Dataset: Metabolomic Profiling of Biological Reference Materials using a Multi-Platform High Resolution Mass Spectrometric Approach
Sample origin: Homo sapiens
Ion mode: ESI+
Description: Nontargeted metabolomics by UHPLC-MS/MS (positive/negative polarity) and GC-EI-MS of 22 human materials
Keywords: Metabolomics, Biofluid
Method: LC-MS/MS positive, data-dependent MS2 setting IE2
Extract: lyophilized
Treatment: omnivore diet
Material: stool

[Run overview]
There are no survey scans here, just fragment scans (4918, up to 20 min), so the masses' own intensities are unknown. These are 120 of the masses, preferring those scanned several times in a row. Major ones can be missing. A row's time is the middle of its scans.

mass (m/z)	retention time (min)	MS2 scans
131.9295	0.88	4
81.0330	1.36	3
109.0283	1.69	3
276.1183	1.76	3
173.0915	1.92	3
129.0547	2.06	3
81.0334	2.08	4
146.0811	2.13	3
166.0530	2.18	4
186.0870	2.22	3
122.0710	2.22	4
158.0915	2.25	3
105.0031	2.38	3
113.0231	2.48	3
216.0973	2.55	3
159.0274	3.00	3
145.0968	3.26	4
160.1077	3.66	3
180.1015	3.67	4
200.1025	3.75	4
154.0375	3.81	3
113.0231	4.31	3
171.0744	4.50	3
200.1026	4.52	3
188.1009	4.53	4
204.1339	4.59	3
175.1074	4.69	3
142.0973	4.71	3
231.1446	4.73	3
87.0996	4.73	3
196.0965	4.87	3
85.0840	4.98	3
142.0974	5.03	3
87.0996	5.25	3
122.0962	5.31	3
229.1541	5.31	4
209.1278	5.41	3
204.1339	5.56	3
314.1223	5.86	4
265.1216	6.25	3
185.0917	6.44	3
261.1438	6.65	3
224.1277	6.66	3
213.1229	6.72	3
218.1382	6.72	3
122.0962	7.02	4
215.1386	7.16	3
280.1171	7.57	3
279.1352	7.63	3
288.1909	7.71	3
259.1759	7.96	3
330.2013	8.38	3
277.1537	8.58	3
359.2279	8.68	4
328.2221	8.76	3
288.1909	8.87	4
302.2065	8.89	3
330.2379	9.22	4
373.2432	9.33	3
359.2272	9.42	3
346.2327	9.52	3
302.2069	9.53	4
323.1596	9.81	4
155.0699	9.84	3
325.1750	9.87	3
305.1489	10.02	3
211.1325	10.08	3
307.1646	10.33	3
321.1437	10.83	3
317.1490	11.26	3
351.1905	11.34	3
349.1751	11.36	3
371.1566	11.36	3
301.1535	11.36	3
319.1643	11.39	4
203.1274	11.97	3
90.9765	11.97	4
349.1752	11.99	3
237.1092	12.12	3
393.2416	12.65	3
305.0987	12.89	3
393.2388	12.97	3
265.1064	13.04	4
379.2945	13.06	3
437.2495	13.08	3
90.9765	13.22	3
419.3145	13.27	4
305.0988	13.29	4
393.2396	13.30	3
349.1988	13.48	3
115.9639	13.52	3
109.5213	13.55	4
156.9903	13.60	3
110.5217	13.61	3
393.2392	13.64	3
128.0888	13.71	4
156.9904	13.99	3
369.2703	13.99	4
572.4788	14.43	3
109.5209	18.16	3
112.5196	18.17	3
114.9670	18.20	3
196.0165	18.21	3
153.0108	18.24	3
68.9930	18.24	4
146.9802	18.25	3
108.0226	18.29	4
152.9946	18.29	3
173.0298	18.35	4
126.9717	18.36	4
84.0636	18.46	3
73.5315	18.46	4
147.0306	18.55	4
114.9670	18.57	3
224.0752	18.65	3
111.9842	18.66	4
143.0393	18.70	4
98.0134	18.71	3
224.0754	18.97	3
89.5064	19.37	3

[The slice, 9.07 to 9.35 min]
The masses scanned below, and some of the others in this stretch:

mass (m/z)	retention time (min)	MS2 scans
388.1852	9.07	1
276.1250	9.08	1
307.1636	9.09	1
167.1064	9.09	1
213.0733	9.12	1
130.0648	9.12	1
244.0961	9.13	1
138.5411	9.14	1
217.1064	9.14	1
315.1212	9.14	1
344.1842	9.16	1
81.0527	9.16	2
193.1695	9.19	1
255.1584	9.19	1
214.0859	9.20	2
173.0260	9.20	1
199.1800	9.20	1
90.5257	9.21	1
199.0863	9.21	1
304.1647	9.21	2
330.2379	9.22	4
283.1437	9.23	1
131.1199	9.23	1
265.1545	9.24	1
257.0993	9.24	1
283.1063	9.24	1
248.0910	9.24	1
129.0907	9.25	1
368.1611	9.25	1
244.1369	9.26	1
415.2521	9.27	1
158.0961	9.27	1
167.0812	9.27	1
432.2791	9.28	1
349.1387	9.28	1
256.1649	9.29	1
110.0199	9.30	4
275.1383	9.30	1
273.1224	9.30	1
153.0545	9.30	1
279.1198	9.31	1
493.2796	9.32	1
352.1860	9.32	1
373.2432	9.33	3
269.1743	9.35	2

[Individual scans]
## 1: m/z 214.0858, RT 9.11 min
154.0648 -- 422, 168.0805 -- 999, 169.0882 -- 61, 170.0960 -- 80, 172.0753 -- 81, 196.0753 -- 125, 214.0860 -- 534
Ion C13H12NO2+, likely [M+H]+ of C13H11NO2; structure open.
Assigned peaks:
m/z 154.0648 C11H8N+ (C2H4O2 lost)
m/z 168.0805 C12H10N+ (CH2O2 lost)
m/z 170.0960 C12H12N+ (CO2 lost)
m/z 172.0753 C11H10NO+ (C2H2O lost)
m/z 196.0753 C13H10NO+ (H2O lost)
m/z 214.0860 precursor

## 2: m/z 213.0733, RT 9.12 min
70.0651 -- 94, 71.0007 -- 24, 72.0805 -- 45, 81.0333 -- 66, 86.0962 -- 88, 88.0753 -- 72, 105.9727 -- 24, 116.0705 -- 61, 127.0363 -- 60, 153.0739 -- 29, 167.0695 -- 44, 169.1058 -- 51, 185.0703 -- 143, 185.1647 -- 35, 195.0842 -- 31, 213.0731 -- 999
Fragments with one fitting formula: 70.0651 C4H8N+. Possible markers: 70.0651 (proline immonium). No formula scored well. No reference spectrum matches.

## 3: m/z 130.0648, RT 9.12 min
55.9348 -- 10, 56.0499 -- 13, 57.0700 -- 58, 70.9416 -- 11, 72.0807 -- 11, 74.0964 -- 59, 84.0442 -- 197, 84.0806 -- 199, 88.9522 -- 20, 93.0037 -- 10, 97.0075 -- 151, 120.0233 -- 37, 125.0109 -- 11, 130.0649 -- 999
Best ion formula, uncertain: C9H8N+.

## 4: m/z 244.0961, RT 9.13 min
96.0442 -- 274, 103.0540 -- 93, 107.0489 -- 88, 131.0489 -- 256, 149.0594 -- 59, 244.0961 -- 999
The ion is C14H14NO3+. Class: Phenylpropanoic acids.
Assigned peaks:
m/z 96.0442 C5H6NO+
m/z 103.0540 C8H7+
m/z 107.0489 C7H7O+
m/z 131.0489 C9H7O+
m/z 149.0594 C9H9O2+ (C5H5NO lost)
m/z 244.0961 precursor

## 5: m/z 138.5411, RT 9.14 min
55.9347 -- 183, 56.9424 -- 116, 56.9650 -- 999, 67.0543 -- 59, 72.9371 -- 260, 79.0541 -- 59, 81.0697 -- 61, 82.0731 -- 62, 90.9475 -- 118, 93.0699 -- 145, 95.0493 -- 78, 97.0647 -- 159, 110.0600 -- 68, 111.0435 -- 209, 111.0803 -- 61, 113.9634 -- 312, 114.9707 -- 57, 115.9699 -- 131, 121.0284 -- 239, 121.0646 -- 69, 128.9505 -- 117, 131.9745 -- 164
No formula scored well. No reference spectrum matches.

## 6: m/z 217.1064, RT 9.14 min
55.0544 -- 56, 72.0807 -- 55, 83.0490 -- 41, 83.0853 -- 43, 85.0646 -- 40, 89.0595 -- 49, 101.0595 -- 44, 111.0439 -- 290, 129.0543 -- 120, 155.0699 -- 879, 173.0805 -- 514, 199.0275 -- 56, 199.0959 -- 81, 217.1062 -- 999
Tentatively Lactone G (AA-DEG), O=C1CCCCC(=O)OCCOCCO1 or a related isomer (C10H16O5, [M+H]+).
Assigned peaks:
m/z 55.0544 C4H7+
m/z 83.0490 C5H7O+
m/z 83.0853 C6H11+
m/z 85.0646 C5H9O+
m/z 89.0595 C4H9O2+
m/z 101.0595 C5H9O2+
m/z 111.0439 C6H7O2+
m/z 129.0543 C6H9O3+ (C4H8O2 lost)
m/z 155.0699 C8H11O3+ (C2H6O2 lost)
m/z 173.0805 C8H13O4+ (C2H4O lost)
m/z 199.0959 C10H15O4+ (H2O lost)
m/z 217.1062 precursor
Structure candidates for C10H16O5 [M+H]+, most likely first:
Lactone G (AA-DEG), O=C1CCCCC(=O)OCCOCCO1 (0.30)
something else (0.70)

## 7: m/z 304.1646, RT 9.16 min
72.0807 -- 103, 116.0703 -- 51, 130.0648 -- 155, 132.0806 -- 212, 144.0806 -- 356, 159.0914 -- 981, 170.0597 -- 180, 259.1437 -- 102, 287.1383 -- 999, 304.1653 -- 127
[M+H]+ of C16H21N3O3; probably tryptophylvaline, CC(C)C(NC(=O)C(N)Cc1c[nH]c2ccccc12)C(=O)O or a near isomer.
Assigned peaks:
m/z 72.0807 C4H10N+
m/z 116.0703 C5H10NO2+
m/z 130.0648 C9H8N+
m/z 132.0806 C9H10N+
m/z 144.0806 C10H10N+
m/z 159.0914 C10H11N2+
m/z 170.0597 C11H8NO+
m/z 259.1437 C15H19N2O2+ (CH3NO lost)
m/z 287.1383 C16H19N2O3+ (NH3 lost)
m/z 304.1653 precursor

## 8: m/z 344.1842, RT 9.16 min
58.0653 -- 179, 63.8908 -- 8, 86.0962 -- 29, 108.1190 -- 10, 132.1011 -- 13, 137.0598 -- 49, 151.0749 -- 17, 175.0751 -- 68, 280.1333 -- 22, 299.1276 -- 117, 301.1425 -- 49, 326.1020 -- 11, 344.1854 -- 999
[M]+ of C20H26NO4; probably Tembetarine, COc1ccc(CC2c3cc(O)c(OC)cc3CC[N+]2(C)C)cc1O or a near isomer.
Assigned peaks:
m/z 58.0653 C3H8N+
m/z 86.0962 C5H12N+
m/z 132.1011 C6H14NO2+
m/z 137.0598 C8H9O2+
m/z 151.0749 C9H11O2+
m/z 175.0751 C11H11O2+
m/z 280.1333 C18H18NO2+
m/z 299.1276 C18H19O4+ (C2H7N lost)
m/z 301.1425 C18H21O4+ (C2H5N lost)
m/z 344.1854 precursor
Structure candidates for C20H26NO4 [M]+, most likely first:
Tembetarine, COc1ccc(CC2c3cc(O)c(OC)cc3CC[N+]2(C)C)cc1O (0.09)
COc1cc(CC2c3cc(O)c(OC)cc3CC[N+]2(C)C)ccc1O (0.09)
COc1ccc(CC2c3cc(OC)c(O)cc3CC[N+]2(C)C)cc1O (0.03)
something else (0.79)

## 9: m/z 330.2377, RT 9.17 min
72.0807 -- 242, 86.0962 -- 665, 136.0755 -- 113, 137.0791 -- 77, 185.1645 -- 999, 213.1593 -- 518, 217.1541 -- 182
Ion C16H32N3O4+, likely [M+H]+ of C16H31N3O4; structure open.
Assigned peaks:
m/z 72.0807 C4H10N+
m/z 86.0962 C5H12N+
m/z 136.0755 C8H10NO+
m/z 185.1645 C10H21N2O+
m/z 213.1593 C11H21N2O2+
m/z 217.1541 C10H21N2O3+
Structure candidates for C16H31N3O4 [M+H]+, most likely first:
Leu-Val-Val, CC(C)CC(N)C(=O)NC(C(=O)NC(C(=O)O)C(C)C)C(C)C (0.11)
Ile-Val-Val, CCC(C)C(N)C(=O)NC(C(=O)NC(C(=O)O)C(C)C)C(C)C (0.05)
Val-Ile-Val, CCC(C)C(NC(=O)C(N)C(C)C)C(=O)NC(C(=O)O)C(C)C (0.05)
Val-Leu-Val, CC(C)CC(NC(=O)C(N)C(C)C)C(=O)NC(C(=O)O)C(C)C (0.03)
something else (0.76)

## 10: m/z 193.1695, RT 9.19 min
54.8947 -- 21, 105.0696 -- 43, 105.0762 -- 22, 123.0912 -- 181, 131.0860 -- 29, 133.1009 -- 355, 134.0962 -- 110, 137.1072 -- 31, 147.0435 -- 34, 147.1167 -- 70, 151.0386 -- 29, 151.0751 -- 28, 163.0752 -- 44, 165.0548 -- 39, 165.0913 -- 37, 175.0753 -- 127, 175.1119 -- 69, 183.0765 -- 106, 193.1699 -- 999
The ion is C12H21N2+.
Assigned peaks:
m/z 105.0696 C8H9+ (C4H12N2 lost)
m/z 123.0912 C7H11N2+ (C5H10 lost)
m/z 133.1009 C10H13+ (C2H8N2 lost)
m/z 134.0962 C9H12N+ (C3H9N lost)
m/z 137.1072 C8H13N2+ (C4H8 lost)
m/z 147.1167 C11H15+ (CH6N2 lost)
m/z 193.1699 precursor

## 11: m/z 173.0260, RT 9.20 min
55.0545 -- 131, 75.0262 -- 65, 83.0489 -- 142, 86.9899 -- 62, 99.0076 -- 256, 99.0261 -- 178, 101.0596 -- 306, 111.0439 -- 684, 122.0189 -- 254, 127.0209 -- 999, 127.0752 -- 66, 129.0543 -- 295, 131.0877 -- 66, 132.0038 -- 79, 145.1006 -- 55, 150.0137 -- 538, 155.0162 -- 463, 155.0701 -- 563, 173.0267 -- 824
Ion C7H9O3S+, likely [M+H]+ of C7H8O3S; structure open.
Assigned peaks:
m/z 55.0545 C4H7+
m/z 75.0262 C3H7S+ (C4H2O3 lost)
m/z 83.0489 C5H7O+ (C2H2O2S lost)
m/z 86.9899 C3H3OS+ (C4H6O2 lost)
m/z 99.0076 C4H3O3+ (C3H6S lost)
m/z 99.0261 C5H7S+ (C2H2O3 lost)
m/z 101.0596 C5H9O2+ (C2OS lost)
m/z 111.0439 C6H7O2+ (CH2OS lost)
m/z 127.0209 C6H7OS+ (CH2O2 lost)
m/z 129.0543 C6H9O3+ (CS lost)
m/z 155.0162 C7H7O2S+ (H2O lost)
m/z 173.0267 precursor

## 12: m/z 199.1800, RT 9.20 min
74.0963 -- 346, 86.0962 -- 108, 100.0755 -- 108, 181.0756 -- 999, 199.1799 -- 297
Ion C11H23N2O+, likely [M+H]+ of C11H22N2O; structure open.

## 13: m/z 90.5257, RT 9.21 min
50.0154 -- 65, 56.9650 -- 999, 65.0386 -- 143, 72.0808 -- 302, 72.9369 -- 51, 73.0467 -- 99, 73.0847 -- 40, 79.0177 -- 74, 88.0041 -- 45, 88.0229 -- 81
No formula scored well. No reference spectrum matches.

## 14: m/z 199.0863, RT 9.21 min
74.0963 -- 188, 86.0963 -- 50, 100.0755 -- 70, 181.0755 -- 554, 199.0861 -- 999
Best ion formula, uncertain: C12H11N2O+. The call may need more than this one scan.
Assigned peaks:
m/z 181.0755 C12H9N2+ (H2O lost)
m/z 199.0861 precursor
Structure candidates for C12H10N2O [M+H]+, most likely first:
OCc1nccc2c1[nH]c1ccccc12 (0.13)
9H-pyrido[3,4-b]indol-3-ylmethanol, OCc1cc2c(cn1)[nH]c1ccccc12 (0.07)
something else (0.80)

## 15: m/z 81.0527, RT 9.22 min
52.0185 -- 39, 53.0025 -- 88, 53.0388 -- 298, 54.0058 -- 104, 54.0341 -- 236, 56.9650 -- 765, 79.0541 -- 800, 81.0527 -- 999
No formula scored well. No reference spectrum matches.

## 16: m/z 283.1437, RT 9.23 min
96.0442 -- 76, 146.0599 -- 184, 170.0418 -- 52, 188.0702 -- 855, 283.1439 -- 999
The ion is C17H19N2O2+.
Assigned peaks:
m/z 96.0442 C5H6NO+
m/z 146.0599 C9H8NO+
m/z 188.0702 C11H10NO2+ (C6H9N lost)
m/z 283.1439 precursor
Structure candidates for C17H18N2O2 [M+H]+, most likely first:
2-(2,5-dimethylpyrrol-1-yl)-3-(1H-indol-3-yl)propanoic acid, Cc1ccc(C)n1C(Cc1c[nH]c2ccccc12)C(=O)O (0.36)
something else (0.64)

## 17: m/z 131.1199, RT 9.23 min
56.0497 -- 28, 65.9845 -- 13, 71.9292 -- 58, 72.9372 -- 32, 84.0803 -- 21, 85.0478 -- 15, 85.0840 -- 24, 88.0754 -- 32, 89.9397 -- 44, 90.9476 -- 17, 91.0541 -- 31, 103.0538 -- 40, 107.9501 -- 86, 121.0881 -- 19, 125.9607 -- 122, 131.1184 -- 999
Fragments with one fitting formula: 56.0497 C3H6N+. No formula scored well. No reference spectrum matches.

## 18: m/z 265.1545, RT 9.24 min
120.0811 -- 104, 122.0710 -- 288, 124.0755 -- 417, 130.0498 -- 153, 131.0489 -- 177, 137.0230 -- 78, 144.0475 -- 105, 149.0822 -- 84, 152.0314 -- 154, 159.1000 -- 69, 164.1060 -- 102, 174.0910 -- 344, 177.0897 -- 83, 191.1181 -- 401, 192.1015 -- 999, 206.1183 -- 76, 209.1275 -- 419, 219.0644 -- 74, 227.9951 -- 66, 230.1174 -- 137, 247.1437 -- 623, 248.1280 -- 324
Ion C14H21N2O3+, likely [M+H]+ of C14H20N2O3; structure open.
Assigned peaks:
m/z 120.0811 C8H10N+
m/z 124.0755 C7H10NO+
m/z 130.0498 C5H8NO3+
m/z 131.0489 C9H7O+
m/z 137.0230 C7H5O3+
m/z 164.1060 C10H14NO+
m/z 174.0910 C11H12NO+ (C3H9NO2 lost)
m/z 191.1181 C11H15N2O+ (C3H6O2 lost)
m/z 192.1015 C11H14NO2+ (C3H7NO lost)
m/z 209.1275 C11H17N2O2+ (C3H4O lost)
m/z 230.1174 C14H16NO2+ (H2O + NH3 lost)
m/z 247.1437 C14H19N2O2+ (H2O lost)
m/z 248.1280 C14H18NO3+ (NH3 lost)
Structure candidates for C14H20N2O3 [M+H]+, most likely first:
2-[(3-amino-3-phenylpropanoyl)amino]-3-methylbutanoic acid, CC(C)C(NC(=O)CC(N)c1ccccc1)C(=O)O (0.07)
5-amino-5-oxo-2-(3-phenylpropylamino)pentanoic acid, NC(=O)CCC(NCCCc1ccccc1)C(=O)O (0.05)
something else (0.88)

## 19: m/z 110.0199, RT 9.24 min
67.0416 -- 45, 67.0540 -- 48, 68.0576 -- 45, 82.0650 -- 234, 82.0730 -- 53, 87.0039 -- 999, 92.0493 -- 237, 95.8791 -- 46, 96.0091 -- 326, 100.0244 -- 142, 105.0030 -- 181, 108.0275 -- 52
Likely inorganic or metal-containing ion. A better scan would help confirm this.

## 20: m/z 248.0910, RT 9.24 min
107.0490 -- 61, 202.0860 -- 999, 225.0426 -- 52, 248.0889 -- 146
Best ion formula, uncertain: C13H14NO4+.
Assigned peaks:
m/z 107.0490 C7H7O+
m/z 202.0860 C12H12NO2+ (CH2O2 lost)
m/z 248.0889 precursor

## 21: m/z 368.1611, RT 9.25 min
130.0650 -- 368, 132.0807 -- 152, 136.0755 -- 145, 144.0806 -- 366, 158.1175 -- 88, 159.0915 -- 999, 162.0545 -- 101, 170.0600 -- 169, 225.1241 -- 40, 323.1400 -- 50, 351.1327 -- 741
[M+H]+ of C20H21N3O4; probably Tryptophyltyrosine, NC(Cc1c[nH]c2ccccc12)C(=O)NC(Cc1ccc(O)cc1)C(=O)O or a near isomer.
Assigned peaks:
m/z 130.0650 C9H8N+
m/z 132.0807 C9H10N+
m/z 136.0755 C8H10NO+
m/z 144.0806 C10H10N+
m/z 158.1175 C8H16NO2+
m/z 159.0915 C10H11N2+
m/z 162.0545 C9H8NO2+
m/z 170.0600 C11H8NO+
m/z 351.1327 C20H19N2O4+ (NH3 lost)

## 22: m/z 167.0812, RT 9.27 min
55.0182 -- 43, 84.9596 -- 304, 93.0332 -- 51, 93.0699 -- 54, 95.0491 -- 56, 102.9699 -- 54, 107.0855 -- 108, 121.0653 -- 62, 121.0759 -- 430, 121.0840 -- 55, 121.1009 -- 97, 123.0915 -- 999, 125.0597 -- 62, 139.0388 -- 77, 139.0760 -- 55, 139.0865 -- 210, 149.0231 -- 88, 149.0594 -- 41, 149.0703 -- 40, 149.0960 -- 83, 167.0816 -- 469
Ion C8H11N2O2+, likely [M+H]+ of C8H10N2O2; structure open.
Assigned peaks:
m/z 55.0182 C3H3O+
m/z 93.0332 C6H5O+ (C2H6N2O lost)
m/z 93.0699 C7H9+ (CH2N2O2 lost)
m/z 95.0491 C6H7O+ (C2H4N2O lost)
m/z 121.0759 C7H9N2+ (CH2O2 lost)
m/z 123.0915 C7H11N2+ (CO2 lost)
m/z 125.0597 C7H9O2+ (CH2N2 lost)
m/z 139.0865 C7H11N2O+ (CO lost)
m/z 149.0703 C8H9N2O+ (H2O lost)
m/z 167.0816 precursor

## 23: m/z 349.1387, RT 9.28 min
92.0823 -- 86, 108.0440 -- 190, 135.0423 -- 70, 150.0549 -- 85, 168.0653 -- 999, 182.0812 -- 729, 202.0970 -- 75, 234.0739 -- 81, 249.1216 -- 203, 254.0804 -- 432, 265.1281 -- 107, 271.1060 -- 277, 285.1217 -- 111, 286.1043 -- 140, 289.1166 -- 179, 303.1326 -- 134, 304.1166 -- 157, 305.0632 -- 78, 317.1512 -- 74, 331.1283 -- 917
Best ion formula, uncertain: C17H21N2O6+.
Assigned peaks:
m/z 108.0440 C6H6NO+
m/z 150.0549 C8H8NO2+
m/z 168.0653 C8H10NO3+
m/z 182.0812 C9H12NO3+
m/z 254.0804 C15H12NO3+
m/z 303.1326 C16H19N2O4+ (CH2O2 lost)
m/z 304.1166 C16H18NO5+ (CH3NO lost)
m/z 331.1283 C17H19N2O5+ (H2O lost)

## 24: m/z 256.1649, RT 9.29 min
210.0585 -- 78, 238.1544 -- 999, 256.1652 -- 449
Ion C12H22N3O3+, likely [M+H]+ of C12H21N3O3; structure open.
Assigned peaks:
m/z 238.1544 C12H20N3O2+ (H2O lost)
m/z 256.1652 precursor

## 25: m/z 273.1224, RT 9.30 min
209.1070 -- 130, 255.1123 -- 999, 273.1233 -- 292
Ion C15H17N2O3+, likely [M+H]+ of C15H16N2O3; structure open.
Assigned peaks:
m/z 209.1070 C14H13N2+ (CH2O2 + H2O lost)
m/z 255.1123 C15H15N2O2+ (H2O lost)
m/z 273.1233 precursor
Structure candidates for C15H16N2O3 [M+H]+, most likely first:
2-morpholin-4-yl-5-pyrrol-1-ylbenzoic acid, O=C(O)c1cc(-n2cccc2)ccc1N1CCOCC1 (0.48)
something else (0.52)

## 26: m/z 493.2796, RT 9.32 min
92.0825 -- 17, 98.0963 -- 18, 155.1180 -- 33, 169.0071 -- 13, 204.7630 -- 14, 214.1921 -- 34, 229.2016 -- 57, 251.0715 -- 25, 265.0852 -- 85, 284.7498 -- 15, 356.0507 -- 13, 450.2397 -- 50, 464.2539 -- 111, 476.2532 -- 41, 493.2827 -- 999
Tentatively O=C1C2c3cc(ccc3OC2c2ccc(O)cc2)C2CC(O)=NCCCN1CCCCNCCCN2 or a related isomer (C28H36N4O4, [M+H]+).
Assigned peaks:
m/z 98.0963 C6H12N+
m/z 155.1180 C8H15N2O+
m/z 229.2016 C11H25N4O+
m/z 265.0852 C17H13O3+
m/z 464.2539 C27H34N3O4+ (CH3N lost)
m/z 476.2532 C28H34N3O4+ (NH3 lost)
m/z 493.2827 precursor
Structure candidates for C28H36N4O4 [M+H]+, most likely first:
O=C1C2c3cc(ccc3OC2c2ccc(O)cc2)C2CC(O)=NCCCN1CCCCNCCCN2 (0.35)
O=C1CC2NCCCNCCCCN(CCCN1)C(=O)C=Cc1ccc(O)c(c1)Oc1ccc2cc1 (0.12)
O=C1CC2NCCCNCCCCN(CCCN1)C(=O)C1c3c(cccc32)OC1c1ccc(O)cc1 (0.11)
O=C1CC2NCCCCNCCCN(CCCN1)C(=O)C1c3cc2ccc3OC1c1ccc(O)cc1 (0.06)
something else (0.36)

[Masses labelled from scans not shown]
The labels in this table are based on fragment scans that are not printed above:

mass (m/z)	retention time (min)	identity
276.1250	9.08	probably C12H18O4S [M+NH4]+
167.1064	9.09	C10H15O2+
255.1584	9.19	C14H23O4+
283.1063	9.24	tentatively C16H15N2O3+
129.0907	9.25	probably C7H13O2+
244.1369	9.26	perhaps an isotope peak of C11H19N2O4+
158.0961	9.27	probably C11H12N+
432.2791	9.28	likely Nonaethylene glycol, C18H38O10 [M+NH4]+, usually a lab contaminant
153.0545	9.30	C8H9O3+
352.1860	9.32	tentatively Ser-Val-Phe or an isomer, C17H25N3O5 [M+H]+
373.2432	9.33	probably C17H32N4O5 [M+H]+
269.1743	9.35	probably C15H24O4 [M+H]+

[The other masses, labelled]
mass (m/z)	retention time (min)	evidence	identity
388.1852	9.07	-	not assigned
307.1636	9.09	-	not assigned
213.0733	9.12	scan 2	not assigned
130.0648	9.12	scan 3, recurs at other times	tentatively C9H8N+ (perhaps background, or a peak's tail)
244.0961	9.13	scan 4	C14H14NO3+
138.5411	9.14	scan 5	not assigned
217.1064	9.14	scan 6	tentatively Lactone G (AA-DEG) or an isomer, C10H16O5 [M+H]+, usually a lab contaminant
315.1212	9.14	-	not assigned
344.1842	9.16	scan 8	likely Tembetarine or an isomer, C20H26NO4 [M]+
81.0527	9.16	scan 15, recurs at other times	not assigned (perhaps background, or a peak's tail)
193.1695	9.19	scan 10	C12H21N2+
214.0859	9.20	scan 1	probably C13H11NO2 [M+H]+
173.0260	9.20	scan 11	probably C7H8O3S [M+H]+
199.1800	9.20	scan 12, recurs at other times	probably C11H22N2O [M+H]+ (perhaps background, or a peak's tail)
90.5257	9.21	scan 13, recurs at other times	not assigned (perhaps background, or a peak's tail)
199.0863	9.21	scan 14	tentatively C12H11N2O+
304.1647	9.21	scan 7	likely tryptophylvaline or an isomer, C16H21N3O3 [M+H]+
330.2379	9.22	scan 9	probably C16H31N3O4 [M+H]+
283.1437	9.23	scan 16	C17H19N2O2+
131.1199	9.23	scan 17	not assigned
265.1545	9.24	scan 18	probably C14H20N2O3 [M+H]+
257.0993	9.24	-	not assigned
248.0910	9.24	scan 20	tentatively C13H14NO4+
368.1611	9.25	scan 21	likely Tryptophyltyrosine or an isomer, C20H21N3O4 [M+H]+
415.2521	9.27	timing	probably [M+H]+ of the molecule that gives 432.2791 (likely Nonaethylene glycol), usually a lab contaminant
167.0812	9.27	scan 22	probably C8H10N2O2 [M+H]+
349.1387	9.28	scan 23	tentatively C17H21N2O6+
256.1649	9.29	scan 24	probably C12H21N3O3 [M+H]+
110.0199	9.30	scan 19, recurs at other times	probably an inorganic or metal-containing ion (perhaps background, or a peak's tail)
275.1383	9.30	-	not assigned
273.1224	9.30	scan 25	probably C15H16N2O3 [M+H]+
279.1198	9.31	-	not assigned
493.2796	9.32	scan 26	tentatively O=C1C2c3cc(ccc3OC2c2ccc(O)cc2)C2CC(O)=NCCCN1CCCCNCCCN2 or an isomer, C28H36N4O4 [M+H]+

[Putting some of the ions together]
- At 9.28 min, 2 masses probably come from one molecule, likely Nonaethylene glycol (C18H38O10), usually a lab contaminant: 432.2791 [M+NH4]+ and 415.2521 [M+H]+.